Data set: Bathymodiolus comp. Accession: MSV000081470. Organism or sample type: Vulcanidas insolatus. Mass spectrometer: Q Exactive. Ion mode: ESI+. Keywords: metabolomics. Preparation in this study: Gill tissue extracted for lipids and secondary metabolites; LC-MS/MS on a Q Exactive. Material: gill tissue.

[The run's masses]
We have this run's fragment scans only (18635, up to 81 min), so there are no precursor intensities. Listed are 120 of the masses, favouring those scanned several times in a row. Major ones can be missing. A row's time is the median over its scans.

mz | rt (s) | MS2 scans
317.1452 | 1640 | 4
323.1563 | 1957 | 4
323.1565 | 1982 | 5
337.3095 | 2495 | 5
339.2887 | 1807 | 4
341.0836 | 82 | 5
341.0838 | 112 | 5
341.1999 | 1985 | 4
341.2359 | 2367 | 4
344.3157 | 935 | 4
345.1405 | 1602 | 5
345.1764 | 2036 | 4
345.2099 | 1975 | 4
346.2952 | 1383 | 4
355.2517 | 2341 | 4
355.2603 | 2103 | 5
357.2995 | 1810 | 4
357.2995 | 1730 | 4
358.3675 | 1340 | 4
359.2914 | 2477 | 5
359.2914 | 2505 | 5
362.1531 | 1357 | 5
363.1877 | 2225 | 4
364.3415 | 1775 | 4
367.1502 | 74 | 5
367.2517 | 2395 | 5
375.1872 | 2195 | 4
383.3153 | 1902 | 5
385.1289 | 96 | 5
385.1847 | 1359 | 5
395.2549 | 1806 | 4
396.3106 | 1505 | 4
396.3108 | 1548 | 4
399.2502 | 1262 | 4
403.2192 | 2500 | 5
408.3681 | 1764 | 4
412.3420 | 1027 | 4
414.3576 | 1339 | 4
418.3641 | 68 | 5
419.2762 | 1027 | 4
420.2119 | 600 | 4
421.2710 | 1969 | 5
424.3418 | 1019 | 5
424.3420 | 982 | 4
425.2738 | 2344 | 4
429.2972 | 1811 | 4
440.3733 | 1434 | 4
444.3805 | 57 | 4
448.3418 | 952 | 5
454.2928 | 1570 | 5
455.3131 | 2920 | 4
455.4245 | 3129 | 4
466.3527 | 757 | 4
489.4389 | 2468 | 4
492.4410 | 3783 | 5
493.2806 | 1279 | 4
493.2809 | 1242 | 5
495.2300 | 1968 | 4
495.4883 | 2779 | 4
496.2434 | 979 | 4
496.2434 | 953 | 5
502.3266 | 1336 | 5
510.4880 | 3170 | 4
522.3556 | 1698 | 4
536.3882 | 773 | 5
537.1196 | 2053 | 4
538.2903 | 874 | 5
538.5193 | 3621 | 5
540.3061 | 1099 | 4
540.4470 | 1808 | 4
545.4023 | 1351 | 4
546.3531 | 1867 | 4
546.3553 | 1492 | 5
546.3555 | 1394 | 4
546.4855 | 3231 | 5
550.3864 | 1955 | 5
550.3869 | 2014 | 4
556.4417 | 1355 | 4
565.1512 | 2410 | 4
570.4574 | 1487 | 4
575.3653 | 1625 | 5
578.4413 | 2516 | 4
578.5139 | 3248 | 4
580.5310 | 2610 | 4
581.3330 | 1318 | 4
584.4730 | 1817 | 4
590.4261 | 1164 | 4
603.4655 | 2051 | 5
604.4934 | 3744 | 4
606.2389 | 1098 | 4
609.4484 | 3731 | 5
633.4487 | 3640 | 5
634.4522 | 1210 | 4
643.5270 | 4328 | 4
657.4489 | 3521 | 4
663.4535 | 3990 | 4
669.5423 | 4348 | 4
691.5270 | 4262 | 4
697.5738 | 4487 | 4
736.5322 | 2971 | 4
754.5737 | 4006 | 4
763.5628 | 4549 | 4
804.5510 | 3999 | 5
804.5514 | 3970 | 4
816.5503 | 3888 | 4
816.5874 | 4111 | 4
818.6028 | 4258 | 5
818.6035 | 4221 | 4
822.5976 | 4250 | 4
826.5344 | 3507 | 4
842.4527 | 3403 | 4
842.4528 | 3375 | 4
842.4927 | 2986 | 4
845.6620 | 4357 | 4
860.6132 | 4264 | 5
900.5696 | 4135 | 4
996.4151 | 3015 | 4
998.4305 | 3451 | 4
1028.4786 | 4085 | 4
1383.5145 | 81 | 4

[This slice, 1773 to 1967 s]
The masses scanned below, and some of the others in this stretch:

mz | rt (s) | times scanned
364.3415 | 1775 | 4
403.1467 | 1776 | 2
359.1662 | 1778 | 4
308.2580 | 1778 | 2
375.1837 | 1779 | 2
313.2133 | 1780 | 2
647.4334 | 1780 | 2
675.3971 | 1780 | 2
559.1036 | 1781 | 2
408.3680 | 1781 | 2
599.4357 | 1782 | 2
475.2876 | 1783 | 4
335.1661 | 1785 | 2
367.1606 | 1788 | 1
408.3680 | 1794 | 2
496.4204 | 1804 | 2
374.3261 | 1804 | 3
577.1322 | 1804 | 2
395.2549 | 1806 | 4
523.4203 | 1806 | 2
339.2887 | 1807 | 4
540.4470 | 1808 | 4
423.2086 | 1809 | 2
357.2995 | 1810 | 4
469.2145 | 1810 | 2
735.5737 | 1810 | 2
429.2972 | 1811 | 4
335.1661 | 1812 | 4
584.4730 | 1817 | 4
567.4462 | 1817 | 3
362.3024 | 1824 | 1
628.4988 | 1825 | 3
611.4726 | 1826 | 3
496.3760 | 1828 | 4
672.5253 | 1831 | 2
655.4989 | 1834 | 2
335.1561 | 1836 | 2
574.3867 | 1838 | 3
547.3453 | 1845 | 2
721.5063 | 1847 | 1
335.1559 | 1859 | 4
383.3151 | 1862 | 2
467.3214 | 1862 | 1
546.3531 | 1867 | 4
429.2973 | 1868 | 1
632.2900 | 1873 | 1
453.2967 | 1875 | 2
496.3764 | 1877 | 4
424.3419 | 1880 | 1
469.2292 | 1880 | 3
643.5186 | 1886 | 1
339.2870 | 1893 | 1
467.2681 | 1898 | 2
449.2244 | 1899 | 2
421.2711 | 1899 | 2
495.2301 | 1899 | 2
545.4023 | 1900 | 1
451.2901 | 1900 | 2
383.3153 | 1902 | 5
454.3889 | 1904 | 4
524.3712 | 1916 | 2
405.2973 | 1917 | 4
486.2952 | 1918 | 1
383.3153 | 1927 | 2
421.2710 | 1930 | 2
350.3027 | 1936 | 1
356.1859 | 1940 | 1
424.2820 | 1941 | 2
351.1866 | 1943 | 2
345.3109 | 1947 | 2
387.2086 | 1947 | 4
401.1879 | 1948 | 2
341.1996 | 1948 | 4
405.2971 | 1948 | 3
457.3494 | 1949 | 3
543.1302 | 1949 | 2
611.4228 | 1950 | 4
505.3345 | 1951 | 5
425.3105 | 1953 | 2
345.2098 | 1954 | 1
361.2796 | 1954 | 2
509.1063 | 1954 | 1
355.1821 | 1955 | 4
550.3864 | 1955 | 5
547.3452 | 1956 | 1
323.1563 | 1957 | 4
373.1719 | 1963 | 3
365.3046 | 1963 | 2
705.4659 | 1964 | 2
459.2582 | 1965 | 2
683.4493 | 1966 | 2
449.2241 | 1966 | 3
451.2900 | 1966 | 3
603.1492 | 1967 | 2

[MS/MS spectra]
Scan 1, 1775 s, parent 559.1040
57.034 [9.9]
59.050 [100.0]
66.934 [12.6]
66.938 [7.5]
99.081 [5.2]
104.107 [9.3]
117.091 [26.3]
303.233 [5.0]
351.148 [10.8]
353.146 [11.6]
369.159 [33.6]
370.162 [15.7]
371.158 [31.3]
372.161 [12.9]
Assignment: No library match. No confident formula. Small ions: 117.091 C6H13O2+, 104.107 C5H14NO+, 99.081 C6H11O+.

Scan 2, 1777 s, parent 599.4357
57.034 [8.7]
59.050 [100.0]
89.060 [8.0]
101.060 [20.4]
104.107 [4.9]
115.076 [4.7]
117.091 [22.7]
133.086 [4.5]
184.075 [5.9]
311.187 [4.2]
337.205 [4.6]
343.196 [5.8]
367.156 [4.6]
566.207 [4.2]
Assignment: Tentatively CC(O)COC(C)COC(C)COC(C)COC(C)COCC(C)OCC(C)OCC(C)OCC(C)OCC(C)O or a related isomer (C30H62O11, [M+H]+). Estimated probability 0.52.
Assigned peaks:
- 133.086 C6H13O3+
- 117.091 C6H13O2+
- 115.076 C6H11O2+
- 101.060 C5H9O2+
- 89.060 C4H9O2+
- 59.050 C3H7O+
- 57.034 C3H5O+

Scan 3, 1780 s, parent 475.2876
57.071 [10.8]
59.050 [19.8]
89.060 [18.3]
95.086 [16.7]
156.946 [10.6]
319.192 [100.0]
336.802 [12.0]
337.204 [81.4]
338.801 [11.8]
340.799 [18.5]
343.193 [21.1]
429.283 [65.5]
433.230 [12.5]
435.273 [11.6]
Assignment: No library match. No confident formula. Losses from the precursor: CH2O2 to 429.283. Small ions: 95.086 C7H11+, 89.060 C4H9O2+, 57.071 C4H9+.

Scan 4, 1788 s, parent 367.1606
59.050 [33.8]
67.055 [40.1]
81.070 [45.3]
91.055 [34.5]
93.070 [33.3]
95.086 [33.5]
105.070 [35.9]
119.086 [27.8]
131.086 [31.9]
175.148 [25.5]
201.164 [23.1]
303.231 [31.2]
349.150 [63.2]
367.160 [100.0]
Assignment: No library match. Formula candidates: C15H27O10+ 0.73; C19H28ClN2OS+ 0.13. Top candidate: [M+H]+ of C15H26O10. Under C15H27O10+: fragments: 349.150 C15H25O9+, 175.148 C13H19+, 131.086 C10H11+, 119.086 C9H11+, 105.070 C8H9+, 95.086 C7H11+, 93.070 C7H9+, 91.055 C7H7+, 81.070 C6H9+, 67.055 C5H7+, 59.050 C3H7O+. Losses from the precursor: H2O to 349.150.

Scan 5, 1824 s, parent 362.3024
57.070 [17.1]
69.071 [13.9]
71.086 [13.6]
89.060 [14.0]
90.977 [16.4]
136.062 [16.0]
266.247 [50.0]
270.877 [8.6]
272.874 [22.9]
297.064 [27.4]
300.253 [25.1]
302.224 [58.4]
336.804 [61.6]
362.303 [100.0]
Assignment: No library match. No confident formula. Small ions: 136.062 C5H6N5+, 89.060 C4H9O2+, 71.086 C5H11+, 69.071 C5H9+, 57.070 C4H9+.

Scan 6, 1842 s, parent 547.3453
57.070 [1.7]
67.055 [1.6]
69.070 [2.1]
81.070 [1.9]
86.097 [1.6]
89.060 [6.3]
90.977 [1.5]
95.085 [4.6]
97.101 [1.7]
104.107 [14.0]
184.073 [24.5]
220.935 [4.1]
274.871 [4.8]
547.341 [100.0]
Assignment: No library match. No confident formula. Small ions: 104.107 C5H14NO+, 97.101 C7H13+, 95.085 C7H11+, 89.060 C4H9O2+, 86.097 C5H12N+, 81.070 C6H9+, 69.070 C5H9+, 67.055 C5H7+, 57.070 C4H9+.

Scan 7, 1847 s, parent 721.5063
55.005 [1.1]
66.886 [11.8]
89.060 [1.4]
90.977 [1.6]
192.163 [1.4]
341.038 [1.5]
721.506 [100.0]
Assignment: Ion formula C36H74NaO12+; adduct and structure open. Another ion of the same compound would help confirm this.

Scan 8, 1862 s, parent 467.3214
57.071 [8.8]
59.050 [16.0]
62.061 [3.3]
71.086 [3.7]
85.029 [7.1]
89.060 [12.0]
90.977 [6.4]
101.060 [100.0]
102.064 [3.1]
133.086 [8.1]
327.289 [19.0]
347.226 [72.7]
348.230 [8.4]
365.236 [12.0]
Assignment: Best ion formula, uncertain: C23H47O9+. Estimated probability 0.51.
Assigned peaks:
- 133.086 C6H13O3+
- 101.060 C5H9O2+
- 89.060 C4H9O2+
- 85.029 C4H5O2+
- 59.050 C3H7O+
- 57.071 C4H9+

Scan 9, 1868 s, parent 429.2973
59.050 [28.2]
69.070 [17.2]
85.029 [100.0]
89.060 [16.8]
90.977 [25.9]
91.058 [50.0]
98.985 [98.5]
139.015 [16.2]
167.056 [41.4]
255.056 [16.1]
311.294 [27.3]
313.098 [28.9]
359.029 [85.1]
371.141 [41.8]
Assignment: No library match. No confident formula. Small ions: 89.060 C4H9O2+, 85.029 C4H5O2+, 69.070 C5H9+.

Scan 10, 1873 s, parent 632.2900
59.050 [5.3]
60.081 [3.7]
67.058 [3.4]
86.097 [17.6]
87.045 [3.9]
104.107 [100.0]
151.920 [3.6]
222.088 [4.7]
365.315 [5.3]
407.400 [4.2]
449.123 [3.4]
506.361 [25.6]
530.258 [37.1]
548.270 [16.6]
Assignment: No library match. No confident formula. Small ions: 104.107 C5H14NO+, 86.097 C5H12N+, 59.050 C3H7O+.

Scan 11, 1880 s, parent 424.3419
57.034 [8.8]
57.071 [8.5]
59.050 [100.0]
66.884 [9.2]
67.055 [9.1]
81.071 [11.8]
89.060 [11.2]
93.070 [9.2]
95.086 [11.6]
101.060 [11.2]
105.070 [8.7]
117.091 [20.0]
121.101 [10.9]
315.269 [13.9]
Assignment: Best ion formula, uncertain: C25H46NO4+. Estimated probability 0.87.
Assigned peaks:
- 315.269 C22H35O+
- 121.101 C9H13+
- 117.091 C6H13O2+
- 105.070 C8H9+
- 101.060 C5H9O2+
- 95.086 C7H11+
- 93.070 C7H9+
- 81.071 C6H9+
- 67.055 C5H7+
- 59.050 C3H7O+
- 57.071 C4H9+
- 57.034 C3H5O+
Ranked candidates for C25H42O4 [M+NH4]+:
- Methyl Deoxycholate, COC(=O)CCC(C)C1CCC2C3CCC4CC(O)CCC4(C)C3CC(O)C12C 0.10
- none of these 0.90

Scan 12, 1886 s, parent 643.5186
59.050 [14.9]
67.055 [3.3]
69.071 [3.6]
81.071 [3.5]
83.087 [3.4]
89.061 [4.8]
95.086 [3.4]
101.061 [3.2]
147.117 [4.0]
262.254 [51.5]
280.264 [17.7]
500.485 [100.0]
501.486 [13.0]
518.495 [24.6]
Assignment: Tentatively CCCCCCCCCC=CCCC=CC(O)C(COP(=O)(O)CCN)NC(=O)CCCCCCCCCCCCCCC or a related isomer (C36H71N2O5P, [M+H]+). Estimated probability 0.52.
Assigned peaks:
- 518.495 C34H64NO2+ loss of C2H8NO3P
- 500.485 C34H62NO+
- 280.264 C18H34NO+
- 262.254 C18H32N+
- 59.050 C3H7O+
Ranked candidates for C36H71N2O5P [M+H]+:
- CCCCCCCCCC=CCCC=CC(O)C(COP(=O)(O)CCN)NC(=O)CCCCCCCCCCCCCCC 0.38
- none of these 0.62

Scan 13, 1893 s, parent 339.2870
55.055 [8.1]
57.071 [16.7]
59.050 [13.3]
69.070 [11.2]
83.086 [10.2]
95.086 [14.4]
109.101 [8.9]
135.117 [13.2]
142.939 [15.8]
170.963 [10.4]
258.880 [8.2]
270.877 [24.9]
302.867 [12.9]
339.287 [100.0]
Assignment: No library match. No confident formula. Small ions: 135.117 C10H15+, 109.101 C8H13+, 95.086 C7H11+, 83.086 C6H11+, 69.070 C5H9+, 59.050 C3H7O+, 55.055 C4H7+.

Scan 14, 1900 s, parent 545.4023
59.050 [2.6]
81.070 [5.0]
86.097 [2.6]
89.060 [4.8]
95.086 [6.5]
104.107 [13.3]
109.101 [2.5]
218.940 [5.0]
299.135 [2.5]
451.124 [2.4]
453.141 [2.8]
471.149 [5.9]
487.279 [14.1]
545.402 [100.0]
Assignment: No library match. No confident formula. Small ions: 109.101 C8H13+, 104.107 C5H14NO+, 95.086 C7H11+, 89.060 C4H9O2+, 86.097 C5H12N+, 81.070 C6H9+, 59.050 C3H7O+.

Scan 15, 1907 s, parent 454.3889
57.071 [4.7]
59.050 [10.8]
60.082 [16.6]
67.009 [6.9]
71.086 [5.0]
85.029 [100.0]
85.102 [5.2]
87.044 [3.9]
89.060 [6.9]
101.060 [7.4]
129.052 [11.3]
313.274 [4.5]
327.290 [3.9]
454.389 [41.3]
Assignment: acylcarnitine; CAR 20:1; C27H51NO4; [M+H]+.
Assigned peaks:
- 454.389 precursor
- 313.274 C19H37O3+ loss of C8H15NO
- 101.060 C5H9O2+
- 85.102 C6H13+
- 85.029 C4H5O2+
- 71.086 C5H11+
- 60.082 C3H10N+
- 59.050 C3H7O+
- 57.071 C4H9+

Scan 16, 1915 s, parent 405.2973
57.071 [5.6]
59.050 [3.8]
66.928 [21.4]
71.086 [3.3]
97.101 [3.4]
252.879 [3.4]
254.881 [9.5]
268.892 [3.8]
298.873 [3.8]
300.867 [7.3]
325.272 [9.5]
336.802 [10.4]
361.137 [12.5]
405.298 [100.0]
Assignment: Ion formula C23H42NaO4+; adduct and structure open. Another ion of the same compound would help confirm this.

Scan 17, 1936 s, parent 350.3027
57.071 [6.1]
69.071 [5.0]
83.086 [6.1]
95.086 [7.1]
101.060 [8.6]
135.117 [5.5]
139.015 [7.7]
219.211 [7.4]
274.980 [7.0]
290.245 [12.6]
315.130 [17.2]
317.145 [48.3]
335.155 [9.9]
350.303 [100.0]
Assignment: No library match. No confident formula. Small ions: 135.117 C10H15+, 101.060 C5H9O2+, 95.086 C7H11+, 83.086 C6H11+, 69.071 C5H9+, 57.071 C4H9+.

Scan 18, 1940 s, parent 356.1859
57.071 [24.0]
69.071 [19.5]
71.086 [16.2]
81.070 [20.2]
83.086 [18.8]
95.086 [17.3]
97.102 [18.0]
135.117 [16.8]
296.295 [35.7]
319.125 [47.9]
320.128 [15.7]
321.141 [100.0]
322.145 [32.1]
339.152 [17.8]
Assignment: Best ion formula, uncertain: C21H26NO4+.

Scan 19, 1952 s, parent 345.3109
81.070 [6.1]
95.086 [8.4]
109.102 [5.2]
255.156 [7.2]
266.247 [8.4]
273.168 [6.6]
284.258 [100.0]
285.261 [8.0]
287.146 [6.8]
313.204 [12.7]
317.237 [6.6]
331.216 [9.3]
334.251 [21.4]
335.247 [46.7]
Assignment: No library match. No confident formula. Small ions: 109.102 C8H13+, 95.086 C7H11+, 81.070 C6H9+.

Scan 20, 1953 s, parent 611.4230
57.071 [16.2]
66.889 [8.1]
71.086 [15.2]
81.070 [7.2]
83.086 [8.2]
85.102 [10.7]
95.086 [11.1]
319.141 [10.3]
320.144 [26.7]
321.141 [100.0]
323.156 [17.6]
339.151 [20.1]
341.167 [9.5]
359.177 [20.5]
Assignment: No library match. No confident formula. Small ions: 95.086 C7H11+, 85.102 C6H13+, 83.086 C6H11+, 81.070 C6H9+, 71.086 C5H11+.

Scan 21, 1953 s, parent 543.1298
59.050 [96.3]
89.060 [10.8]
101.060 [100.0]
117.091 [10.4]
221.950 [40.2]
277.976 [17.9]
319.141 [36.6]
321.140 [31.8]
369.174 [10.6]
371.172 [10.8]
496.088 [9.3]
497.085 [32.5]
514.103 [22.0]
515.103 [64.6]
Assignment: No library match. No confident formula. Small ions: 117.091 C6H13O2+, 101.060 C5H9O2+, 89.060 C4H9O2+.

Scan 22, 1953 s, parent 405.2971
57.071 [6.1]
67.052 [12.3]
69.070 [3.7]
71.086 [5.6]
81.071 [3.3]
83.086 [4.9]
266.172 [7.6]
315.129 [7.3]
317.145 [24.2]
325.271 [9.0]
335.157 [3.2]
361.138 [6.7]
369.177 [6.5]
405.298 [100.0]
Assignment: Ion formula C23H42NaO4+; adduct and structure open. Another ion of the same compound would help confirm this.

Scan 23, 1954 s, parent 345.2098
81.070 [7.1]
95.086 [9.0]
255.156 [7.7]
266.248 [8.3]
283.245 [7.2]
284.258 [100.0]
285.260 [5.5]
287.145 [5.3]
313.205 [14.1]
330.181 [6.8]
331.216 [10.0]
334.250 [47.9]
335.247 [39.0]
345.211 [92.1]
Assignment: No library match. No confident formula. Small ions: 95.086 C7H11+, 81.070 C6H9+.

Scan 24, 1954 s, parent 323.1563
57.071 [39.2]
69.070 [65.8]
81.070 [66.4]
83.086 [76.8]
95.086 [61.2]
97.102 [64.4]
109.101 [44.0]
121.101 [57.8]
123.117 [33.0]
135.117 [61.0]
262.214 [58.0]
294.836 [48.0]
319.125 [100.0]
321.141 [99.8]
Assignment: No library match. No confident formula. Small ions: 135.117 C10H15+, 123.117 C9H15+, 121.101 C9H13+, 109.101 C8H13+, 97.102 C7H13+, 95.086 C7H11+, 83.086 C6H11+, 81.070 C6H9+, 69.070 C5H9+.

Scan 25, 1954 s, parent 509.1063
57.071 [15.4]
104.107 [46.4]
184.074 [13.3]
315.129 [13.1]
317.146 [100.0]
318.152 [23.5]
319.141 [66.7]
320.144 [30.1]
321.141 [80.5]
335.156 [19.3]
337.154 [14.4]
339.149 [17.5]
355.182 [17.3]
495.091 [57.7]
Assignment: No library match. No confident formula. Small ions: 104.107 C5H14NO+.

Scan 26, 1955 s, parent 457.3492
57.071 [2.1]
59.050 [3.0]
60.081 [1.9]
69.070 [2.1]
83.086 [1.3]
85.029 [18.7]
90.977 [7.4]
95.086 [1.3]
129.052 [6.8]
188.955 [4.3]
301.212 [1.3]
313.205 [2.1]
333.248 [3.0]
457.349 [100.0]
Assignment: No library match. No confident formula. Small ions: 95.086 C7H11+, 85.029 C4H5O2+, 83.086 C6H11+, 69.070 C5H9+, 60.081 C3H10N+, 59.050 C3H7O+, 57.071 C4H9+.

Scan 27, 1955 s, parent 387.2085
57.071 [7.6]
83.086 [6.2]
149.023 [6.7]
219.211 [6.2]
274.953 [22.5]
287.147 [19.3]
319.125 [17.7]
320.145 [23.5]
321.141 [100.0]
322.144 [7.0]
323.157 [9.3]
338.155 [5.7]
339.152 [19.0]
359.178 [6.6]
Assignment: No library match. No confident formula. Small ions: 83.086 C6H11+.

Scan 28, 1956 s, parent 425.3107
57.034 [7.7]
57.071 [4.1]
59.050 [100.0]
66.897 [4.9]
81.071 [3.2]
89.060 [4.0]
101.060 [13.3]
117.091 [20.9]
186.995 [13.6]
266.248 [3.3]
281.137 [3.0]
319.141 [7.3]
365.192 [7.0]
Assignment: [M+H]+ of C21H44O8; best candidate, uncertain: PPG (7), CC(O)COC(C)COC(C)COC(C)COC(C)COC(C)COC(C)CO. Estimated probability 0.69.
Assigned peaks:
- 117.091 C6H13O2+
- 101.060 C5H9O2+
- 59.050 C3H7O+
- 57.071 C4H9+
- 57.034 C3H5O+
Ranked candidates for C21H44O8 [M+H]+:
- PPG (7), CC(O)COC(C)COC(C)COC(C)COC(C)COC(C)COC(C)CO 0.69
- none of these 0.31

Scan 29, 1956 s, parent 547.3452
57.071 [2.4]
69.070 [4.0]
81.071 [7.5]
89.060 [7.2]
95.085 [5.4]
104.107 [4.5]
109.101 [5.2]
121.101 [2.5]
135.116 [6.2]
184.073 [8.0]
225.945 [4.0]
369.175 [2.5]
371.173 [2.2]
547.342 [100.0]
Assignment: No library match. No confident formula. Small ions: 109.101 C8H13+, 104.107 C5H14NO+, 95.085 C7H11+, 89.060 C4H9O2+, 81.071 C6H9+, 69.070 C5H9+, 57.071 C4H9+.

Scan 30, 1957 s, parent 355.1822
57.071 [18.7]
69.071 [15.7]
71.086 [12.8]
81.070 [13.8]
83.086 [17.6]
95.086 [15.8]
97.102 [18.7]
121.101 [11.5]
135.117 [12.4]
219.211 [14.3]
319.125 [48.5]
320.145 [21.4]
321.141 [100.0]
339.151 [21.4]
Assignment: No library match. No confident formula. Losses from the precursor: H2O + NH3 to 320.145. Small ions: 135.117 C10H15+, 121.101 C9H13+, 97.102 C7H13+, 95.086 C7H11+, 83.086 C6H11+, 81.070 C6H9+, 71.086 C5H11+, 69.071 C5H9+.

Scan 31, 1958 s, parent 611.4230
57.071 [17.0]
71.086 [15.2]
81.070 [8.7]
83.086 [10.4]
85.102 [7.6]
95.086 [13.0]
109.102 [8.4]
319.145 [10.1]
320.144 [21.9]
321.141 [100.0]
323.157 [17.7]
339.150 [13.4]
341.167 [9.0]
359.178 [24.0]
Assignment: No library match. No confident formula. Small ions: 109.102 C8H13+, 95.086 C7H11+, 85.102 C6H13+, 83.086 C6H11+, 81.070 C6H9+, 71.086 C5H11+.

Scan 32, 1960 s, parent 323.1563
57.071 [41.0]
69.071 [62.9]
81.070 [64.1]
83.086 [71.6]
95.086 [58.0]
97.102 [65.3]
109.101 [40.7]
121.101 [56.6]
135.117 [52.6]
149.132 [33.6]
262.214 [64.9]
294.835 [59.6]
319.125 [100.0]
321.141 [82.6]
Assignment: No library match. No confident formula. Small ions: 135.117 C10H15+, 121.101 C9H13+, 109.101 C8H13+, 97.102 C7H13+, 95.086 C7H11+, 83.086 C6H11+, 81.070 C6H9+, 69.071 C5H9+.

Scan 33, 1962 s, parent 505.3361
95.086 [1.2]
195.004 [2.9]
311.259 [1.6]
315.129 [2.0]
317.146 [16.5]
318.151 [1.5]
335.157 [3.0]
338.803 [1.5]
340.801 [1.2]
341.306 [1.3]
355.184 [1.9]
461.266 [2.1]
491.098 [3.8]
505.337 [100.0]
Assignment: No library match. No confident formula. Small ions: 95.086 C7H11+.

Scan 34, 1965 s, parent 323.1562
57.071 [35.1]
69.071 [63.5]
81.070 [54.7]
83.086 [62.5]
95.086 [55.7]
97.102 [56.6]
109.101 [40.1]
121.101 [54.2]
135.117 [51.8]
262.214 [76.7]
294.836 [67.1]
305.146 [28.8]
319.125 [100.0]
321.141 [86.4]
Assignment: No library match. No confident formula. Losses from the precursor: H2O to 305.146. Small ions: 135.117 C10H15+, 121.101 C9H13+, 109.101 C8H13+, 97.102 C7H13+, 95.086 C7H11+, 83.086 C6H11+, 81.070 C6H9+, 69.071 C5H9+.

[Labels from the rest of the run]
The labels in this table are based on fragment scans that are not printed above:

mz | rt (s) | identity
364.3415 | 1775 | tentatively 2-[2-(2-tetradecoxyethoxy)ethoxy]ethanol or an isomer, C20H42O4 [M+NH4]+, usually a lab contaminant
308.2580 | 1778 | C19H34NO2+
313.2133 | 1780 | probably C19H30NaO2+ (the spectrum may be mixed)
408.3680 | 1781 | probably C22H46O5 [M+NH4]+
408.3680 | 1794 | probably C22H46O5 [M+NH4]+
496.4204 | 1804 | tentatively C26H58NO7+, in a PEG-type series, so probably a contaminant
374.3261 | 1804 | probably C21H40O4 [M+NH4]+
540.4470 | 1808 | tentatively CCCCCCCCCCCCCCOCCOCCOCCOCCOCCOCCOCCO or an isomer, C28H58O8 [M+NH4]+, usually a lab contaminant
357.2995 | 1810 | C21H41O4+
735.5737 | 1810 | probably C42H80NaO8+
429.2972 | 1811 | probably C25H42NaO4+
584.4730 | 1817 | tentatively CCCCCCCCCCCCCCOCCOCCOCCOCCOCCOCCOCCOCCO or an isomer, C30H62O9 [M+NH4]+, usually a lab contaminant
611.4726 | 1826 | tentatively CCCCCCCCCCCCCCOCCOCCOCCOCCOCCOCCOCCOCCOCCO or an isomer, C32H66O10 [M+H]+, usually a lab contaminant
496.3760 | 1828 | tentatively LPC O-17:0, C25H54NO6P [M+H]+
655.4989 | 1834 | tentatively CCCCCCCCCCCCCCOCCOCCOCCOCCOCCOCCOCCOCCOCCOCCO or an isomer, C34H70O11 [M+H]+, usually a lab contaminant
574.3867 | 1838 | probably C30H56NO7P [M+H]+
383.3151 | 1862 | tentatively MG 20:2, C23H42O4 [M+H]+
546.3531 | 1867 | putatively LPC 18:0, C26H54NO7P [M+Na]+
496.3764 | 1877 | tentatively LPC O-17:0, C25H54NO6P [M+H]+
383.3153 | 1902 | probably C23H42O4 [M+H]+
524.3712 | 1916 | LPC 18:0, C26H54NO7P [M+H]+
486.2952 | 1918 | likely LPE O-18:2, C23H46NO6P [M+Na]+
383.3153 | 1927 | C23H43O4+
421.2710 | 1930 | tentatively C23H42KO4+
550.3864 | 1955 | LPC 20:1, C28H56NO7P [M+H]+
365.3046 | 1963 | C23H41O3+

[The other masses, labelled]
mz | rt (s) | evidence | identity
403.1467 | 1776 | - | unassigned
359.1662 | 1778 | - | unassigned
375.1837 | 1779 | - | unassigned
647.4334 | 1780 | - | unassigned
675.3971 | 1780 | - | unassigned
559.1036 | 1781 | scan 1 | unassigned
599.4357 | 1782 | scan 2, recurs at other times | tentatively CC(O)COC(C)COC(C)COC(C)COC(C)COCC(C)OCC(C)OCC(C)OCC(C)OCC(C)O or an isomer, C30H62O11 [M+H]+, usually a lab contaminant (perhaps background, or a peak's tail)
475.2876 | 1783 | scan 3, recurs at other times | unassigned (perhaps background, or a peak's tail)
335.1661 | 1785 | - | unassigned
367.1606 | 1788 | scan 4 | unassigned
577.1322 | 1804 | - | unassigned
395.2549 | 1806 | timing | probably [M+K]+ of the molecule that gives 374.3261 (C21H40O4)
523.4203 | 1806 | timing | probably [M+H]+ of the molecule that gives 540.4470 (tentatively CCCCCCCCCCCCCCOCCOCCOCCOCCOCCOCCOCCO or an isomer), usually a lab contaminant
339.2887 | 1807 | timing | probably [M+H-H2O]+ of the molecule that gives 374.3261 (C21H40O4)
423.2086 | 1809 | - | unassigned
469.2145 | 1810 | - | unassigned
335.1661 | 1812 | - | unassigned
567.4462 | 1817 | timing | probably [M+H]+ of the molecule that gives 584.4730 (tentatively CCCCCCCCCCCCCCOCCOCCOCCOCCOCCOCCOCCOCCO or an isomer), usually a lab contaminant
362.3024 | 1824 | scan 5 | unassigned
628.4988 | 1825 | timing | probably [M+NH4]+ of the molecule that gives 611.4726 (tentatively CCCCCCCCCCCCCCOCCOCCOCCOCCOCCOCCOCCOCCOCCO or an isomer), usually a lab contaminant
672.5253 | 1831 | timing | probably [M+NH4]+ of the molecule that gives 655.4989 (C34H70O11), usually a lab contaminant
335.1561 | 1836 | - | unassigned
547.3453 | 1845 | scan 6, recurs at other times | unassigned (perhaps background, or a peak's tail)
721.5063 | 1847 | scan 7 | probably C36H74NaO12+
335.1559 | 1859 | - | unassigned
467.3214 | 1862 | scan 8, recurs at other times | tentatively C23H47O9+ (perhaps background, or a peak's tail)
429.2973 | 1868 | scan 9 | unassigned
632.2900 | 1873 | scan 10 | unassigned
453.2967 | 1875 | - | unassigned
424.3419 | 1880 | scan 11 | tentatively C25H46NO4+
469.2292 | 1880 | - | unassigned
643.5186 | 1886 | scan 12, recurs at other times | tentatively CCCCCCCCCC=CCCC=CC(O)C(COP(=O)(O)CCN)NC(=O)CCCCCCCCCCCCCCC or an isomer, C36H71N2O5P [M+H]+ (perhaps background, or a peak's tail)
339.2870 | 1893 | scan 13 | unassigned
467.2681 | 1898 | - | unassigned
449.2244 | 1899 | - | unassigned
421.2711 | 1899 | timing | probably [M+K]+ of the molecule that gives 383.3153 (C23H42O4)
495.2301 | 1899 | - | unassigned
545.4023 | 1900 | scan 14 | unassigned
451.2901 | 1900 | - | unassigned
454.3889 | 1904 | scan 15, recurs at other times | CAR 20:1, C27H51NO4 [M+H]+ (perhaps background, or a peak's tail)
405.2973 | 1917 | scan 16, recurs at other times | probably C23H42NaO4+ (perhaps background, or a peak's tail)
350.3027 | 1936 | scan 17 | unassigned
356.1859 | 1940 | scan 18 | tentatively C21H26NO4+
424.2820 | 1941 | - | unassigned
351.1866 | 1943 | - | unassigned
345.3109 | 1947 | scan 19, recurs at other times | unassigned (perhaps background, or a peak's tail)
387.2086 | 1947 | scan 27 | unassigned
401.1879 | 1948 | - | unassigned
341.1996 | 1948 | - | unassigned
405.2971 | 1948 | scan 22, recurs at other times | probably C23H42NaO4+ (perhaps background, or a peak's tail)
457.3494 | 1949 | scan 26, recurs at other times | unassigned (perhaps background, or a peak's tail)
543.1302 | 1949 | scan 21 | unassigned
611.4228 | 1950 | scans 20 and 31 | unassigned
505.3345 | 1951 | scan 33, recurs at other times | unassigned (perhaps background, or a peak's tail)
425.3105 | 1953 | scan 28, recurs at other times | tentatively PPG (7), C21H44O8 [M+H]+, usually a lab contaminant (perhaps background, or a peak's tail)
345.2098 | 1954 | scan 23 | unassigned
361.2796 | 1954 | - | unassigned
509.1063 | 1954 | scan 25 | unassigned
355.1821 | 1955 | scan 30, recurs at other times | unassigned (perhaps background, or a peak's tail)
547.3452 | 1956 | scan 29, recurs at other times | unassigned (perhaps background, or a peak's tail)
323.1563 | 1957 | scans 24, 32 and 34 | unassigned
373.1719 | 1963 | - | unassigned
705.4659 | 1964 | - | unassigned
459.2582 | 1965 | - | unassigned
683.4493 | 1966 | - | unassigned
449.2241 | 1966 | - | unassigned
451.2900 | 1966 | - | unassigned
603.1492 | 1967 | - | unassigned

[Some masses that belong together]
- At 1804 s, 3 masses probably come from one molecule, C21H40O4: 374.3261 [M+NH4]+, 395.2549 [M+K]+ and 339.2887 [M+H-H2O]+.
- At 1808 s, 2 masses probably come from one molecule, tentatively CCCCCCCCCCCCCCOCCOCCOCCOCCOCCOCCOCCO or an isomer (C28H58O8), usually a lab contaminant: 540.4470 [M+NH4]+ and 523.4203 [M+H]+.
- At 1817 s, 2 masses probably come from one molecule, tentatively CCCCCCCCCCCCCCOCCOCCOCCOCCOCCOCCOCCOCCO or an isomer (C30H62O9), usually a lab contaminant: 584.4730 [M+NH4]+ and 567.4462 [M+H]+.
- At 1826 s, 2 masses probably come from one molecule, tentatively CCCCCCCCCCCCCCOCCOCCOCCOCCOCCOCCOCCOCCOCCO or an isomer (C32H66O10), usually a lab contaminant: 611.4726 [M+H]+ and 628.4988 [M+NH4]+.
- At 1834 s, 2 masses probably come from one molecule, tentatively CCCCCCCCCCCCCCOCCOCCOCCOCCOCCOCCOCCOCCOCCOCCO or an isomer (C34H70O11), usually a lab contaminant: 655.4989 [M+H]+ and 672.5253 [M+NH4]+.
- At 1902 s, 2 masses probably come from one molecule, C23H42O4: 383.3153 [M+H]+ and 421.2711 [M+K]+.